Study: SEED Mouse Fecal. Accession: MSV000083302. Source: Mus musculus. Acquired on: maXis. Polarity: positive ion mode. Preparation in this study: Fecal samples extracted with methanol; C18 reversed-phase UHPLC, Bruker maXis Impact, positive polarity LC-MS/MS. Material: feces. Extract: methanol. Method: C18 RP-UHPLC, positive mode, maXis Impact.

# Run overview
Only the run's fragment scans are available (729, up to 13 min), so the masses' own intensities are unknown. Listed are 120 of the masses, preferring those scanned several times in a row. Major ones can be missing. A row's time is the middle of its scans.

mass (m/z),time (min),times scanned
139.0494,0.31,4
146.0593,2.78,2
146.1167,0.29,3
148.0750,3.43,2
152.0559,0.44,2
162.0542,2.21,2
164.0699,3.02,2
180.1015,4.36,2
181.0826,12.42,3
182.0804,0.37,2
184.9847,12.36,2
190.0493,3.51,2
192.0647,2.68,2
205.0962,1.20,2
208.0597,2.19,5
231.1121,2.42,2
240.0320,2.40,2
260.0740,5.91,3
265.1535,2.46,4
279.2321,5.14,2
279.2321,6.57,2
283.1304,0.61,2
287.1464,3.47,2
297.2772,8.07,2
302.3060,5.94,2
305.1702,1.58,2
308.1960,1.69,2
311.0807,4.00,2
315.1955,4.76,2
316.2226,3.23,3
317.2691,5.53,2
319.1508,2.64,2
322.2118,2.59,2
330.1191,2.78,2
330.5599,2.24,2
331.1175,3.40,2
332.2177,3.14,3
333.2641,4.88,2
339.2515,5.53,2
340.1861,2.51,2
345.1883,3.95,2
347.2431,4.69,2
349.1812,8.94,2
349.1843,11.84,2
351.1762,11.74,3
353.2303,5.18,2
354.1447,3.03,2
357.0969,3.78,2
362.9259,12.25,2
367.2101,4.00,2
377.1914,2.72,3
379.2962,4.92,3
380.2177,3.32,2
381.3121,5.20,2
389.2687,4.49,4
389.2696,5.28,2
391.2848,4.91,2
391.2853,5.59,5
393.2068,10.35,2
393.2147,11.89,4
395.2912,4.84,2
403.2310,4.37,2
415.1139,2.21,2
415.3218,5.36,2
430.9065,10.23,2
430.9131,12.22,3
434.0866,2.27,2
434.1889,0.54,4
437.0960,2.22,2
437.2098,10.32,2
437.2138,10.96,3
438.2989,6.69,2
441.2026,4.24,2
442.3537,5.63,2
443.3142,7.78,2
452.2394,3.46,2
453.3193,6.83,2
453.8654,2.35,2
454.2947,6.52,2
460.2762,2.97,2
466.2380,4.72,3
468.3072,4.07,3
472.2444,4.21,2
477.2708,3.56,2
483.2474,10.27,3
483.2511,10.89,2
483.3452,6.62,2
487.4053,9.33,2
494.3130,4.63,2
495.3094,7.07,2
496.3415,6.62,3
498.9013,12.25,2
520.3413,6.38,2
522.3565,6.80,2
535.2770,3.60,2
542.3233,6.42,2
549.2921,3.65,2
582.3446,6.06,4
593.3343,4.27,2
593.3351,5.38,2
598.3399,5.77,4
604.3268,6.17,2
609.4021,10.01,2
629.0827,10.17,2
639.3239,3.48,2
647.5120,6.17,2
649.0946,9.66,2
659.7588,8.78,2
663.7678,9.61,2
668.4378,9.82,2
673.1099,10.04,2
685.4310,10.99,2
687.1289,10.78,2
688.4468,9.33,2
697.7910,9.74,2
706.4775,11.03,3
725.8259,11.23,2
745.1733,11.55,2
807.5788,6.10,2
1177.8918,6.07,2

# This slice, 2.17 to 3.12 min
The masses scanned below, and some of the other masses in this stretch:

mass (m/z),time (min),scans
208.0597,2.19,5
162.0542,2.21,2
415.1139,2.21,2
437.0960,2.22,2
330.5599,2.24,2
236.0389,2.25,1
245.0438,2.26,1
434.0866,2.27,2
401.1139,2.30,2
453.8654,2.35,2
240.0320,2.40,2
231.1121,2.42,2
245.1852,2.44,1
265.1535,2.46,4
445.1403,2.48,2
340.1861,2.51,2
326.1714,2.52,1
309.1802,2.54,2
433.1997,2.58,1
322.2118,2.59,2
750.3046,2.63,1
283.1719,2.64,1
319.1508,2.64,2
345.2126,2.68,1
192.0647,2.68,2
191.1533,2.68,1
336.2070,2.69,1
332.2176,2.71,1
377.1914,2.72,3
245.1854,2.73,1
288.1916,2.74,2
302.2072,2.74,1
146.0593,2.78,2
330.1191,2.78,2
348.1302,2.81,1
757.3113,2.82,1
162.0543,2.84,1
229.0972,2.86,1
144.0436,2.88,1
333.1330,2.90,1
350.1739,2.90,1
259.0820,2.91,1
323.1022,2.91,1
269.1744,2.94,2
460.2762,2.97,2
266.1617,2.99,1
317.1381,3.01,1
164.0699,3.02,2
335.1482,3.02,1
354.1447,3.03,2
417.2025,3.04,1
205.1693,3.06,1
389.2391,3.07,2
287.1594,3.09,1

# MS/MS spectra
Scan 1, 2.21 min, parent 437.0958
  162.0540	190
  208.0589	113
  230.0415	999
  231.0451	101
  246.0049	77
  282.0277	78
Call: Best ion formula, uncertain: C20H18N2NaO8+. Estimated probability 0.87.
Annotated peaks: m/z 162.0540 C9H8NO2+

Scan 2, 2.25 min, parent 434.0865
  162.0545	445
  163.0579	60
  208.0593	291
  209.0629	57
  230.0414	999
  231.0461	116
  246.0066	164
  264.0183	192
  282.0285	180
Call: Formula candidates: C15H20N3O10S+ 0.29. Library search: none.

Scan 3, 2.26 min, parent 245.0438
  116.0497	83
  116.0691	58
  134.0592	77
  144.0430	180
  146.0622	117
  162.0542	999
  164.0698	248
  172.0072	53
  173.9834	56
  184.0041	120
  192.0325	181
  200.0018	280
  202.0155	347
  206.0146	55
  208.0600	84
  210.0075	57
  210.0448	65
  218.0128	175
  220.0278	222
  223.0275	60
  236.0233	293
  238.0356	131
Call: Probably not a sample metabolite as such: calcium adduct ion, CaC7H13N2O5+. Estimated probability 0.69.

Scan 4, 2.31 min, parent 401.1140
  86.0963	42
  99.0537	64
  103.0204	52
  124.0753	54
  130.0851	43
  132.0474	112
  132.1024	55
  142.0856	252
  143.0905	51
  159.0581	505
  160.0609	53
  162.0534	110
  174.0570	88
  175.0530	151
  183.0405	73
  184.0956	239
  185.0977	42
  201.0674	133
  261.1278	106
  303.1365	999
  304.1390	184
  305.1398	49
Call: Tentatively S-acetylphosphopantotheine, CC(=O)SCCNC(=O)CCNC(=O)C(O)C(C)(C)COP(=O)(O)O (C13H25N2O8PS, [M+H]+). Estimated probability 0.67. Likely class: Carboxylic acids and derivatives.
Annotated peaks: m/z 303.1365 C13H23N2O4S+; m/z 261.1278 C11H21N2O3S+; m/z 184.0956 C9H14NO3+; m/z 174.0570 C7H12NO2S+; m/z 162.0534 C9H8NO2+; m/z 142.0856 C7H12NO2+; m/z 132.1024 C6H14NO2+; m/z 132.0474 C5H10NOS+; m/z 130.0851 C6H12NO2+; m/z 124.0753 C7H10NO+; m/z 103.0204 C4H7OS+; m/z 99.0537 C4H7N2O+; m/z 86.0963 C5H12N+
Structure candidates for C13H25N2O8PS [M+H]+, most likely first: S-acetylphosphopantotheine, CC(=O)SCCNC(=O)CCNC(=O)C(O)C(C)(C)COP(=O)(O)O: 67%; none of these: 33%

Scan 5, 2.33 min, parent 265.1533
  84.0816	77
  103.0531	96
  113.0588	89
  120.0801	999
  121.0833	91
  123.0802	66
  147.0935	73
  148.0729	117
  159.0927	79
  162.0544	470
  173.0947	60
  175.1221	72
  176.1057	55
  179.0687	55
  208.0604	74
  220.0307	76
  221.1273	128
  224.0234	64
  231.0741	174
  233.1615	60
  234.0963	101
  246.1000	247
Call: C14H21N2O3+; most likely C14H20N2O3 as [M+H]+. No structure assigned. This scan alone may not settle the call. Estimated probability 0.88.
Annotated peaks: m/z 221.1273 C12H17N2O2+; m/z 179.0687 C10H11O3+; m/z 176.1057 C11H14NO+; m/z 175.1221 C11H15N2+; m/z 173.0947 C12H13O+; m/z 162.0544 C9H8NO2+; m/z 159.0927 C10H11N2+; m/z 123.0802 C8H11O+; m/z 120.0801 C8H10N+; m/z 113.0588 C6H9O2+; m/z 103.0531 C8H7+; m/z 84.0816 C5H10N+
Structure candidates for C14H20N2O3 [M+H]+, most likely first: Phenylalanylvaline, CC(C)C(NC(=O)C(N)Cc1ccccc1)C(=O)O: 12%; none of these: 88%

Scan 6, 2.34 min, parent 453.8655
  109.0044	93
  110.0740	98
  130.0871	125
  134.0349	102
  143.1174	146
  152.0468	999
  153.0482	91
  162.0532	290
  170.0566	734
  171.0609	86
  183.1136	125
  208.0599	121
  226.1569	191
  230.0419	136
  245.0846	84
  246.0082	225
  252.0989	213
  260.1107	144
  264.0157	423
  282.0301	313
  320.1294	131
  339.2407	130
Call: No formula scored well. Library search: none.

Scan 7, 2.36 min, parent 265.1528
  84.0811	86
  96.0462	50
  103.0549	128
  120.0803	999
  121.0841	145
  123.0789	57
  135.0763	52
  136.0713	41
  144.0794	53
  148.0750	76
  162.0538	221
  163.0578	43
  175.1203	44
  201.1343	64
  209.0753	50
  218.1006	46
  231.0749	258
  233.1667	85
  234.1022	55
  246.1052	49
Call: C14H21N2O3+; most likely C14H20N2O3 as [M+H]+. No structure assigned. Estimated probability 0.80. Likely class: Carboxylic acids and derivatives.
Annotated peaks: m/z 162.0538 C9H8NO2+; m/z 148.0750 C9H10NO+; m/z 144.0794 C10H10N+; m/z 135.0763 C4H11N2O3+; m/z 123.0789 C8H11O+; m/z 120.0803 C8H10N+; m/z 103.0549 C8H7+; m/z 84.0811 C5H10N+
Structure candidates for C14H20N2O3 [M+H]+, most likely first: Phenylalanylvaline, CC(C)C(NC(=O)C(N)Cc1ccccc1)C(=O)O: 16%; none of these: 84%

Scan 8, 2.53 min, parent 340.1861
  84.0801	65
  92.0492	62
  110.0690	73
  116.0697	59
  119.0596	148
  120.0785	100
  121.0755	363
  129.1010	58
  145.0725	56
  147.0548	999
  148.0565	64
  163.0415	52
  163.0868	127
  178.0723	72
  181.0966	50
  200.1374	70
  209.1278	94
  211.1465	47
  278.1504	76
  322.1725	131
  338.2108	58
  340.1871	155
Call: Best ion formula, uncertain: C16H26N3O5+. This scan alone may not settle the call. Estimated probability 0.72.
Annotated peaks: m/z 340.1871 C16H26N3O5+ (precursor); m/z 322.1725 C16H24N3O4+; m/z 278.1504 C14H20N3O3+; m/z 209.1278 C11H17N2O2+; m/z 200.1374 C9H18N3O2+; m/z 181.0966 C9H13N2O2+; m/z 178.0723 C6H12NO5+; m/z 163.0868 C9H11N2O+; m/z 147.0548 C8H7N2O+; m/z 129.1010 C6H13N2O+; m/z 121.0755 C7H9N2+; m/z 119.0596 C7H7N2+; m/z 116.0697 C5H10NO2+; m/z 92.0492 C6H6N+; m/z 84.0801 C5H10N+

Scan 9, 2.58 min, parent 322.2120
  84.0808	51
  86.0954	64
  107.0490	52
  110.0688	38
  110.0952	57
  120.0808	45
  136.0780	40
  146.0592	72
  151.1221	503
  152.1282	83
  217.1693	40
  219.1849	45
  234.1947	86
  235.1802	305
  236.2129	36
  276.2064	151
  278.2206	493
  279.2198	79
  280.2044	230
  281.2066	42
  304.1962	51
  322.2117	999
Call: Best ion formula, uncertain: C17H28N3O3+. This scan alone may not settle the call. Estimated probability 0.86.
Annotated peaks: m/z 322.2117 C17H28N3O3+ (precursor); m/z 280.2044 C15H26N3O2+; m/z 278.2206 C16H28N3O+; m/z 276.2064 C16H26N3O+; m/z 236.2129 C14H26N3+; m/z 235.1802 C14H23N2O+; m/z 234.1947 C14H24N3+; m/z 219.1849 C14H23N2+; m/z 217.1693 C14H21N2+; m/z 151.1221 C9H15N2+; m/z 146.0592 C9H8NO+; m/z 120.0808 C8H10N+; m/z 110.0952 C7H12N+; m/z 107.0490 C7H7O+; m/z 86.0954 C5H12N+; m/z 84.0808 C5H10N+

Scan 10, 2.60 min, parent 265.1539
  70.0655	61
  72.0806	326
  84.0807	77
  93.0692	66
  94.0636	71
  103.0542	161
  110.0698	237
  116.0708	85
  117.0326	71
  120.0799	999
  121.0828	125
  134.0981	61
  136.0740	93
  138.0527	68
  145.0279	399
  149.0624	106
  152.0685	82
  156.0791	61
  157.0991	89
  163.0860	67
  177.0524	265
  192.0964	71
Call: C14H21N2O3+; most likely C14H20N2O3 as [M+H]+. No structure assigned. Estimated probability 0.89. Likely class: Carboxylic acids and derivatives.
Annotated peaks: m/z 177.0524 C10H9O3+; m/z 163.0860 C9H11N2O+; m/z 157.0991 C12H13+; m/z 156.0791 C11H10N+; m/z 152.0685 C8H10NO2+; m/z 145.0279 C9H5O2+; m/z 136.0740 C8H10NO+; m/z 120.0799 C8H10N+; m/z 117.0326 C8H5O+; m/z 116.0708 C5H10NO2+; m/z 103.0542 C8H7+; m/z 94.0636 C6H8N+; m/z 93.0692 C7H9+; m/z 84.0807 C5H10N+; m/z 72.0806 C4H10N+; m/z 70.0655 C4H8N+

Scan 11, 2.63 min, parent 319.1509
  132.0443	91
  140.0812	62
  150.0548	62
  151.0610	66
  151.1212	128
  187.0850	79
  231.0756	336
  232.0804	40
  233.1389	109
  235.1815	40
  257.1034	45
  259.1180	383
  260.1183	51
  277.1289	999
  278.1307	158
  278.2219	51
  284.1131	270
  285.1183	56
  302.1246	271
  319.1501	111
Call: Best ion formula, uncertain: C14H19N6O3+. This scan alone may not settle the call. Estimated probability 0.75.
Annotated peaks: m/z 319.1501 C14H19N6O3+ (precursor); m/z 302.1246 C14H16N5O3+; m/z 284.1131 C14H14N5O2+; m/z 277.1289 C13H17N4O3+; m/z 259.1180 C13H15N4O2+; m/z 257.1034 C13H13N4O2+; m/z 233.1389 C12H17N4O+; m/z 231.0756 C12H11N2O3+; m/z 187.0850 C11H11N2O+; m/z 151.1212 C9H15N2+; m/z 151.0610 C6H7N4O+; m/z 150.0548 C8H8NO2+; m/z 140.0812 C6H10N3O+; m/z 132.0443 C8H6NO+

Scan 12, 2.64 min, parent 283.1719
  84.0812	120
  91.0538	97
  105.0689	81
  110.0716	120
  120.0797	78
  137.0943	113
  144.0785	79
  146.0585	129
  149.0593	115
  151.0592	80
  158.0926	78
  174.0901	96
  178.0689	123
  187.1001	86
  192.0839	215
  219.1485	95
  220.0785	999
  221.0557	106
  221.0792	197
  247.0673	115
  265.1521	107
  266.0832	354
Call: Fragments with one fitting formula: 84.0812 C5H10N+. No formula scored well. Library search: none.

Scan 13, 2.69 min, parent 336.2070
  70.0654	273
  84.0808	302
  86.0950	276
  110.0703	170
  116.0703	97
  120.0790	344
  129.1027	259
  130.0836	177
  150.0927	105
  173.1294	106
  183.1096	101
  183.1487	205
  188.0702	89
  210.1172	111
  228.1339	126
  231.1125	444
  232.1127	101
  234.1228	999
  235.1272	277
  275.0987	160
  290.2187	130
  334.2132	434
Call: Fragments with one fitting formula: 116.0703 C5H10NO2+, 86.0950 C5H12N+, 84.0808 C5H10N+, 70.0654 C4H8N+. Possible markers: 86.0950 (leucine or isoleucine immonium), 84.0808 (lysine or pipecolate immonium), 70.0654 (proline immonium). No formula scored well. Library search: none.

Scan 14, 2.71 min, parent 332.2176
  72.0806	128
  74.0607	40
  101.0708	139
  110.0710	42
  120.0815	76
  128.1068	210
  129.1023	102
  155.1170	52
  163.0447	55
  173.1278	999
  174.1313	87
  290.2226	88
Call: C15H30N3O5+; most likely C15H29N3O5 as [M+H]+. No structure assigned. Estimated probability 0.96.
Annotated peaks: m/z 173.1278 C8H17N2O2+; m/z 155.1170 C8H15N2O+; m/z 129.1023 C6H13N2O+; m/z 128.1068 C7H14NO+; m/z 120.0815 C8H10N+; m/z 110.0710 C5H8N3+; m/z 101.0708 C4H9N2O+; m/z 74.0607 C3H8NO+; m/z 72.0806 C4H10N+
Structure candidates for C15H29N3O5 [M+H]+, most likely first: Thr-Val-Ile, CCC(C)C(NC(=O)C(NC(=O)C(N)C(C)O)C(C)C)C(=O)O: 19%; Thr-Val-Leu, CC(C)CC(NC(=O)C(NC(=O)C(N)C(C)O)C(C)C)C(=O)O: 17%; none of these: 64%

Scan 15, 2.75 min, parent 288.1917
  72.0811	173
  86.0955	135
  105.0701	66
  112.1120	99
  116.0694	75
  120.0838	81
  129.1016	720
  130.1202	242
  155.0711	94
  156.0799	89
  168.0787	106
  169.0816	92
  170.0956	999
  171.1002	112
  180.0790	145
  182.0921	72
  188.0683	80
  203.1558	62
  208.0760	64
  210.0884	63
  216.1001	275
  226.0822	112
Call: C13H26N3O4+; most likely C13H25N3O4 as [M+H]+. No structure assigned. Estimated probability 0.73.
Annotated peaks: m/z 170.0956 C12H12N+; m/z 156.0799 C11H10N+; m/z 155.0711 C8H11O3+; m/z 129.1016 C6H13N2O+; m/z 116.0694 C5H10NO2+; m/z 112.1120 C7H14N+; m/z 105.0701 C8H9+; m/z 86.0955 C5H12N+; m/z 72.0811 C4H10N+

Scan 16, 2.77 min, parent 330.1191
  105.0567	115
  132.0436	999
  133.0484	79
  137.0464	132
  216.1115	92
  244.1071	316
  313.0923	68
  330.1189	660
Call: Best ion formula, uncertain: C15H16N5O4+. This scan alone may not settle the call. Estimated probability 0.72.
Annotated peaks: m/z 330.1189 C15H16N5O4+ (precursor); m/z 313.0923 C15H13N4O4+; m/z 244.1071 C13H14N3O2+; m/z 216.1115 C12H14N3O+; m/z 137.0464 C5H5N4O+; m/z 132.0436 C8H6NO+

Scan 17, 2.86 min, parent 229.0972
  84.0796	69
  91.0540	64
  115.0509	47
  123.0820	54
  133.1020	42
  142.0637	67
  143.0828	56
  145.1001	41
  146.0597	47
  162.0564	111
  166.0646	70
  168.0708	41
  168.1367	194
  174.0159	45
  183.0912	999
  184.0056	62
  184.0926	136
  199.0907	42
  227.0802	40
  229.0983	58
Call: Best ion formula, uncertain: C13H13N2O2+. Estimated probability 0.52.
Annotated peaks: m/z 229.0983 C13H13N2O2+ (precursor); m/z 183.0912 C12H11N2+; m/z 166.0646 C12H8N+; m/z 162.0564 C9H8NO2+; m/z 146.0597 C9H8NO+; m/z 145.1001 C11H13+; m/z 142.0637 C10H8N+; m/z 133.1020 C10H13+; m/z 115.0509 C4H7N2O2+; m/z 91.0540 C7H7+

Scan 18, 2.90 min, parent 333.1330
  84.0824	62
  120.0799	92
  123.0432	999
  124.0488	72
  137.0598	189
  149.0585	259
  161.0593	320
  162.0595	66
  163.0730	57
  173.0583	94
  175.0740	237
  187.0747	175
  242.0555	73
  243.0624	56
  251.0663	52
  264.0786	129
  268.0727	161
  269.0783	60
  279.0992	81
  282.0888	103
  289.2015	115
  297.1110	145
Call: Best ion formula, uncertain: C18H21O6+. Estimated probability 0.69.
Annotated peaks: m/z 297.1110 C18H17O4+; m/z 279.0992 C18H15O3+; m/z 243.0624 C14H11O4+; m/z 187.0747 C12H11O2+; m/z 175.0740 C11H11O2+; m/z 173.0583 C11H9O2+; m/z 161.0593 C10H9O2+; m/z 149.0585 C9H9O2+; m/z 137.0598 C8H9O2+; m/z 123.0432 C7H7O2+

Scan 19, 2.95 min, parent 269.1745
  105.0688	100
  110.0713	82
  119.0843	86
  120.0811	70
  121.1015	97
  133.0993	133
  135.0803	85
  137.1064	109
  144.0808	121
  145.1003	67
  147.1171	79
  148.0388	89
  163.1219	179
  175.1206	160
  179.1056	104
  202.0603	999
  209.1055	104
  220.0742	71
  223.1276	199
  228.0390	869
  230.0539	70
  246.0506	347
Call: Composition C15H25O4+; not identified further. This scan alone may not settle the call. Some main peaks are unassigned, so the spectrum may be mixed.

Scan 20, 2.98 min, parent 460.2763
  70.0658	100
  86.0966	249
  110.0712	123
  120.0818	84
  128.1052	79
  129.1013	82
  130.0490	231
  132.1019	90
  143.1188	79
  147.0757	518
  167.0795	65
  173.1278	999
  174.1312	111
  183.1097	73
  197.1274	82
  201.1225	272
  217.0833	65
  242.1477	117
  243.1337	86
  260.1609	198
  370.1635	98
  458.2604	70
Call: C20H38N5O7+; most likely C20H37N5O7 as [M+H]+. No structure assigned. Estimated probability 0.88.
Annotated peaks: m/z 260.1609 C11H22N3O4+; m/z 243.1337 C11H19N2O4+; m/z 201.1225 C9H17N2O3+; m/z 197.1274 C10H17N2O2+; m/z 183.1097 C4H15N4O4+; m/z 173.1278 C8H17N2O2+; m/z 147.0757 C5H11N2O3+; m/z 143.1188 C7H15N2O+; m/z 132.1019 C6H14NO2+; m/z 130.0490 C5H8NO3+; m/z 129.1013 C6H13N2O+; m/z 120.0818 C8H10N+; m/z 110.0712 C5H8N3+; m/z 86.0966 C5H12N+; m/z 70.0658 C4H8N+

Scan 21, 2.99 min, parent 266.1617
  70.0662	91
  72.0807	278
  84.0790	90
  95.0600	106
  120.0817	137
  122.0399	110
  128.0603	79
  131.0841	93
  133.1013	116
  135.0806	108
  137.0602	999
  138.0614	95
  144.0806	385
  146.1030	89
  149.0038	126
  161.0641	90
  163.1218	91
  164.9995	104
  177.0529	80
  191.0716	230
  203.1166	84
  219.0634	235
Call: Fragments with one fitting formula: 133.1013 C10H13+, 84.0790 C5H10N+, 72.0807 C4H10N+, 70.0662 C4H8N+. No formula scored well. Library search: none.

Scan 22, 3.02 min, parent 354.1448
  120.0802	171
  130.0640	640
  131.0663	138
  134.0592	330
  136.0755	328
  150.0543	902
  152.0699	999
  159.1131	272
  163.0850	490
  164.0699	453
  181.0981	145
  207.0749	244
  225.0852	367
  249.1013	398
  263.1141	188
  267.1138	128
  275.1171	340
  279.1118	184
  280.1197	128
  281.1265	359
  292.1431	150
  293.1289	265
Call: C19H20N3O4+; most likely C19H19N3O4 as [M+H]+. No structure assigned. Estimated probability 0.85.
Annotated peaks: m/z 293.1289 C18H17N2O2+; m/z 292.1431 C18H18N3O+; m/z 281.1265 C17H17N2O2+; m/z 279.1118 C17H15N2O2+; m/z 275.1171 C18H15N2O+; m/z 267.1138 C16H15N2O2+; m/z 249.1013 C16H13N2O+; m/z 225.0852 C10H13N2O4+; m/z 207.0749 C10H11N2O3+; m/z 181.0981 C9H13N2O2+; m/z 164.0699 C9H10NO2+; m/z 163.0850 C9H11N2O+; m/z 152.0699 C8H10NO2+; m/z 150.0543 C8H8NO2+; m/z 136.0755 C8H10NO+; m/z 134.0592 C8H8NO+; m/z 130.0640 C9H8N+; m/z 120.0802 C8H10N+
Structure candidates for C19H19N3O4 [M+H]+, most likely first: Cc1ncc(CO)c(C2NC(C(=O)O)Cc3c2[nH]c2ccccc32)c1O: 46%; Cc1ncc(CO)c(C=NC(Cc2c[nH]c3ccccc23)C(=O)O)c1O: 9%; O=C(O)C1=CC(=CC=NC(Cc2c[nH]c3ccccc23)C(=O)O)CCN1: 3%; none of these: 42%

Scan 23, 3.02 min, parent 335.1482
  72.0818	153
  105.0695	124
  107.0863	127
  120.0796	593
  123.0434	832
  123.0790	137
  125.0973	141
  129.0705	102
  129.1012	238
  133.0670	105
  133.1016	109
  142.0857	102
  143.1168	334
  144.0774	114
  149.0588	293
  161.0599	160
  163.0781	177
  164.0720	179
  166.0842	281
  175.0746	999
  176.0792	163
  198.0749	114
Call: Fragments with one fitting formula: 125.0973 C8H13O+, 107.0863 C8H11+, 72.0818 C4H10N+. No formula scored well. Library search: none.

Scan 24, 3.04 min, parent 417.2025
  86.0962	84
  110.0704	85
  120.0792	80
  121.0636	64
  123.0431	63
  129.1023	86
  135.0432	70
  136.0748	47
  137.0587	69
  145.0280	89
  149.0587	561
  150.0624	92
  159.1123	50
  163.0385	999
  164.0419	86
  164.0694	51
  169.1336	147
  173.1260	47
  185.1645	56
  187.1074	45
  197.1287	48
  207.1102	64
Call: Fragments with one fitting formula: 86.0962 C5H12N+. Formula candidates: C22H29N2O6+ 0.21. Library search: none.

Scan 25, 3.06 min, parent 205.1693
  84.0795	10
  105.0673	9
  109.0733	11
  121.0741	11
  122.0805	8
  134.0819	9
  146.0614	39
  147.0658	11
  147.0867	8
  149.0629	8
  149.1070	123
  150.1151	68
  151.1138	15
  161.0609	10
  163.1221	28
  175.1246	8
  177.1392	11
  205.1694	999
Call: C13H21N2+; most likely C13H20N2 as [M+H]+. No structure assigned. This scan alone may not settle the call. Estimated probability 0.79.
Annotated peaks: m/z 205.1694 C13H21N2+ (precursor); m/z 177.1392 C11H17N2+; m/z 163.1221 C10H15N2+; m/z 149.1070 C9H13N2+; m/z 121.0741 C7H9N2+; m/z 84.0795 C5H10N+

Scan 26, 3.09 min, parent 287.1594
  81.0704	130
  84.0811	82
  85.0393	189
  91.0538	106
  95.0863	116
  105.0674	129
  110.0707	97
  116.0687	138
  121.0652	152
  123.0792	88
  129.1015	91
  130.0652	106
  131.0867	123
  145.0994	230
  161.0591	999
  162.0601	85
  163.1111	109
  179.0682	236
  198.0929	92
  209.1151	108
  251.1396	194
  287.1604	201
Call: Losses from the precursor: 2 H2O to 251.1396. Fragments with one fitting formula: 130.0652 C9H8N+, 116.0687 C5H10NO2+, 95.0863 C7H11+, 85.0393 C3H5N2O+, 84.0811 C5H10N+, 81.0704 C6H9+. No formula scored well. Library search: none.

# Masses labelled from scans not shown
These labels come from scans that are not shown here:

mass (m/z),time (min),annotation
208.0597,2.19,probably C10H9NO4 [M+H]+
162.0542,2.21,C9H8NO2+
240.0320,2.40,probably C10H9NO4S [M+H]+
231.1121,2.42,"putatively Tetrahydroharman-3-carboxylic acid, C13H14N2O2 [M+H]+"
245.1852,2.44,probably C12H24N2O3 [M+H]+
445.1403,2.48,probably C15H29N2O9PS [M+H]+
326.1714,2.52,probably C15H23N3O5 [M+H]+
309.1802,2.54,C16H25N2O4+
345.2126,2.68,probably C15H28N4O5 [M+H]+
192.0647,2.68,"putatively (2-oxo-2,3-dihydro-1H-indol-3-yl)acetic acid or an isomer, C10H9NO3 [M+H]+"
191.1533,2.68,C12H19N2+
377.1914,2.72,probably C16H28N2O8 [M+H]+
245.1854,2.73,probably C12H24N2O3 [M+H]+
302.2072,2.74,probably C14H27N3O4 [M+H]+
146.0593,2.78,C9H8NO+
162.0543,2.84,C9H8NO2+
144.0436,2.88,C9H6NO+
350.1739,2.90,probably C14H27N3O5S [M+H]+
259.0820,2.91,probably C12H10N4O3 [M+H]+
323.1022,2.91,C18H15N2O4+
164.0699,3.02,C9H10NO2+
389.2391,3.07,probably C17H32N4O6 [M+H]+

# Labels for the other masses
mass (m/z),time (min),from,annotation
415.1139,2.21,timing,probably [2M+H]+ of the molecule that gives 208.0597 (C10H9NO4)
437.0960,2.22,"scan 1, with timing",probably [2M+Na]+ of the molecule that gives 208.0597 (C10H9NO4)
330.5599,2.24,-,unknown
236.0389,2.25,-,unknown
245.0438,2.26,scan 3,probably a calcium adduct ion
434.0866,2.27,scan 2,unknown
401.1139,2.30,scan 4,"tentatively S-acetylphosphopantotheine, C13H25N2O8PS [M+H]+"
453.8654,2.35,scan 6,unknown
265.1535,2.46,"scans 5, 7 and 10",probably C14H20N2O3 [M+H]+
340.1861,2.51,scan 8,tentatively C16H26N3O5+
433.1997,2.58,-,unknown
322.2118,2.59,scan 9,tentatively C17H28N3O3+
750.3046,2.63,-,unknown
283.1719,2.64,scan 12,unknown
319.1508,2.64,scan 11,tentatively C14H19N6O3+
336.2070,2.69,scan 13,unknown
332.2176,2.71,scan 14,probably C15H29N3O5 [M+H]+
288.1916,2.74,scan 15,probably C13H25N3O4 [M+H]+
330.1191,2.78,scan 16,tentatively C15H16N5O4+
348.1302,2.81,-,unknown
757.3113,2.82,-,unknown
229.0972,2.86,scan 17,tentatively C13H13N2O2+
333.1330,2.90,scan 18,tentatively C18H21O6+
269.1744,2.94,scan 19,probably C15H25O4+ (the spectrum may be mixed)
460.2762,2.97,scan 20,probably C20H37N5O7 [M+H]+
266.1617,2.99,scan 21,unknown
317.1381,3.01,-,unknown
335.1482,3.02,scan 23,unknown
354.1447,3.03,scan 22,probably C19H19N3O4 [M+H]+
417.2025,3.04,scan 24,unknown
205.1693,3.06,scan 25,probably C13H20N2 [M+H]+
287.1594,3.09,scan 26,unknown

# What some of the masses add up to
- At 2.19 min, 3 masses probably come from one molecule, C10H9NO4: 208.0597 [M+H]+, 415.1139 [2M+H]+ and 437.0960 [2M+Na]+.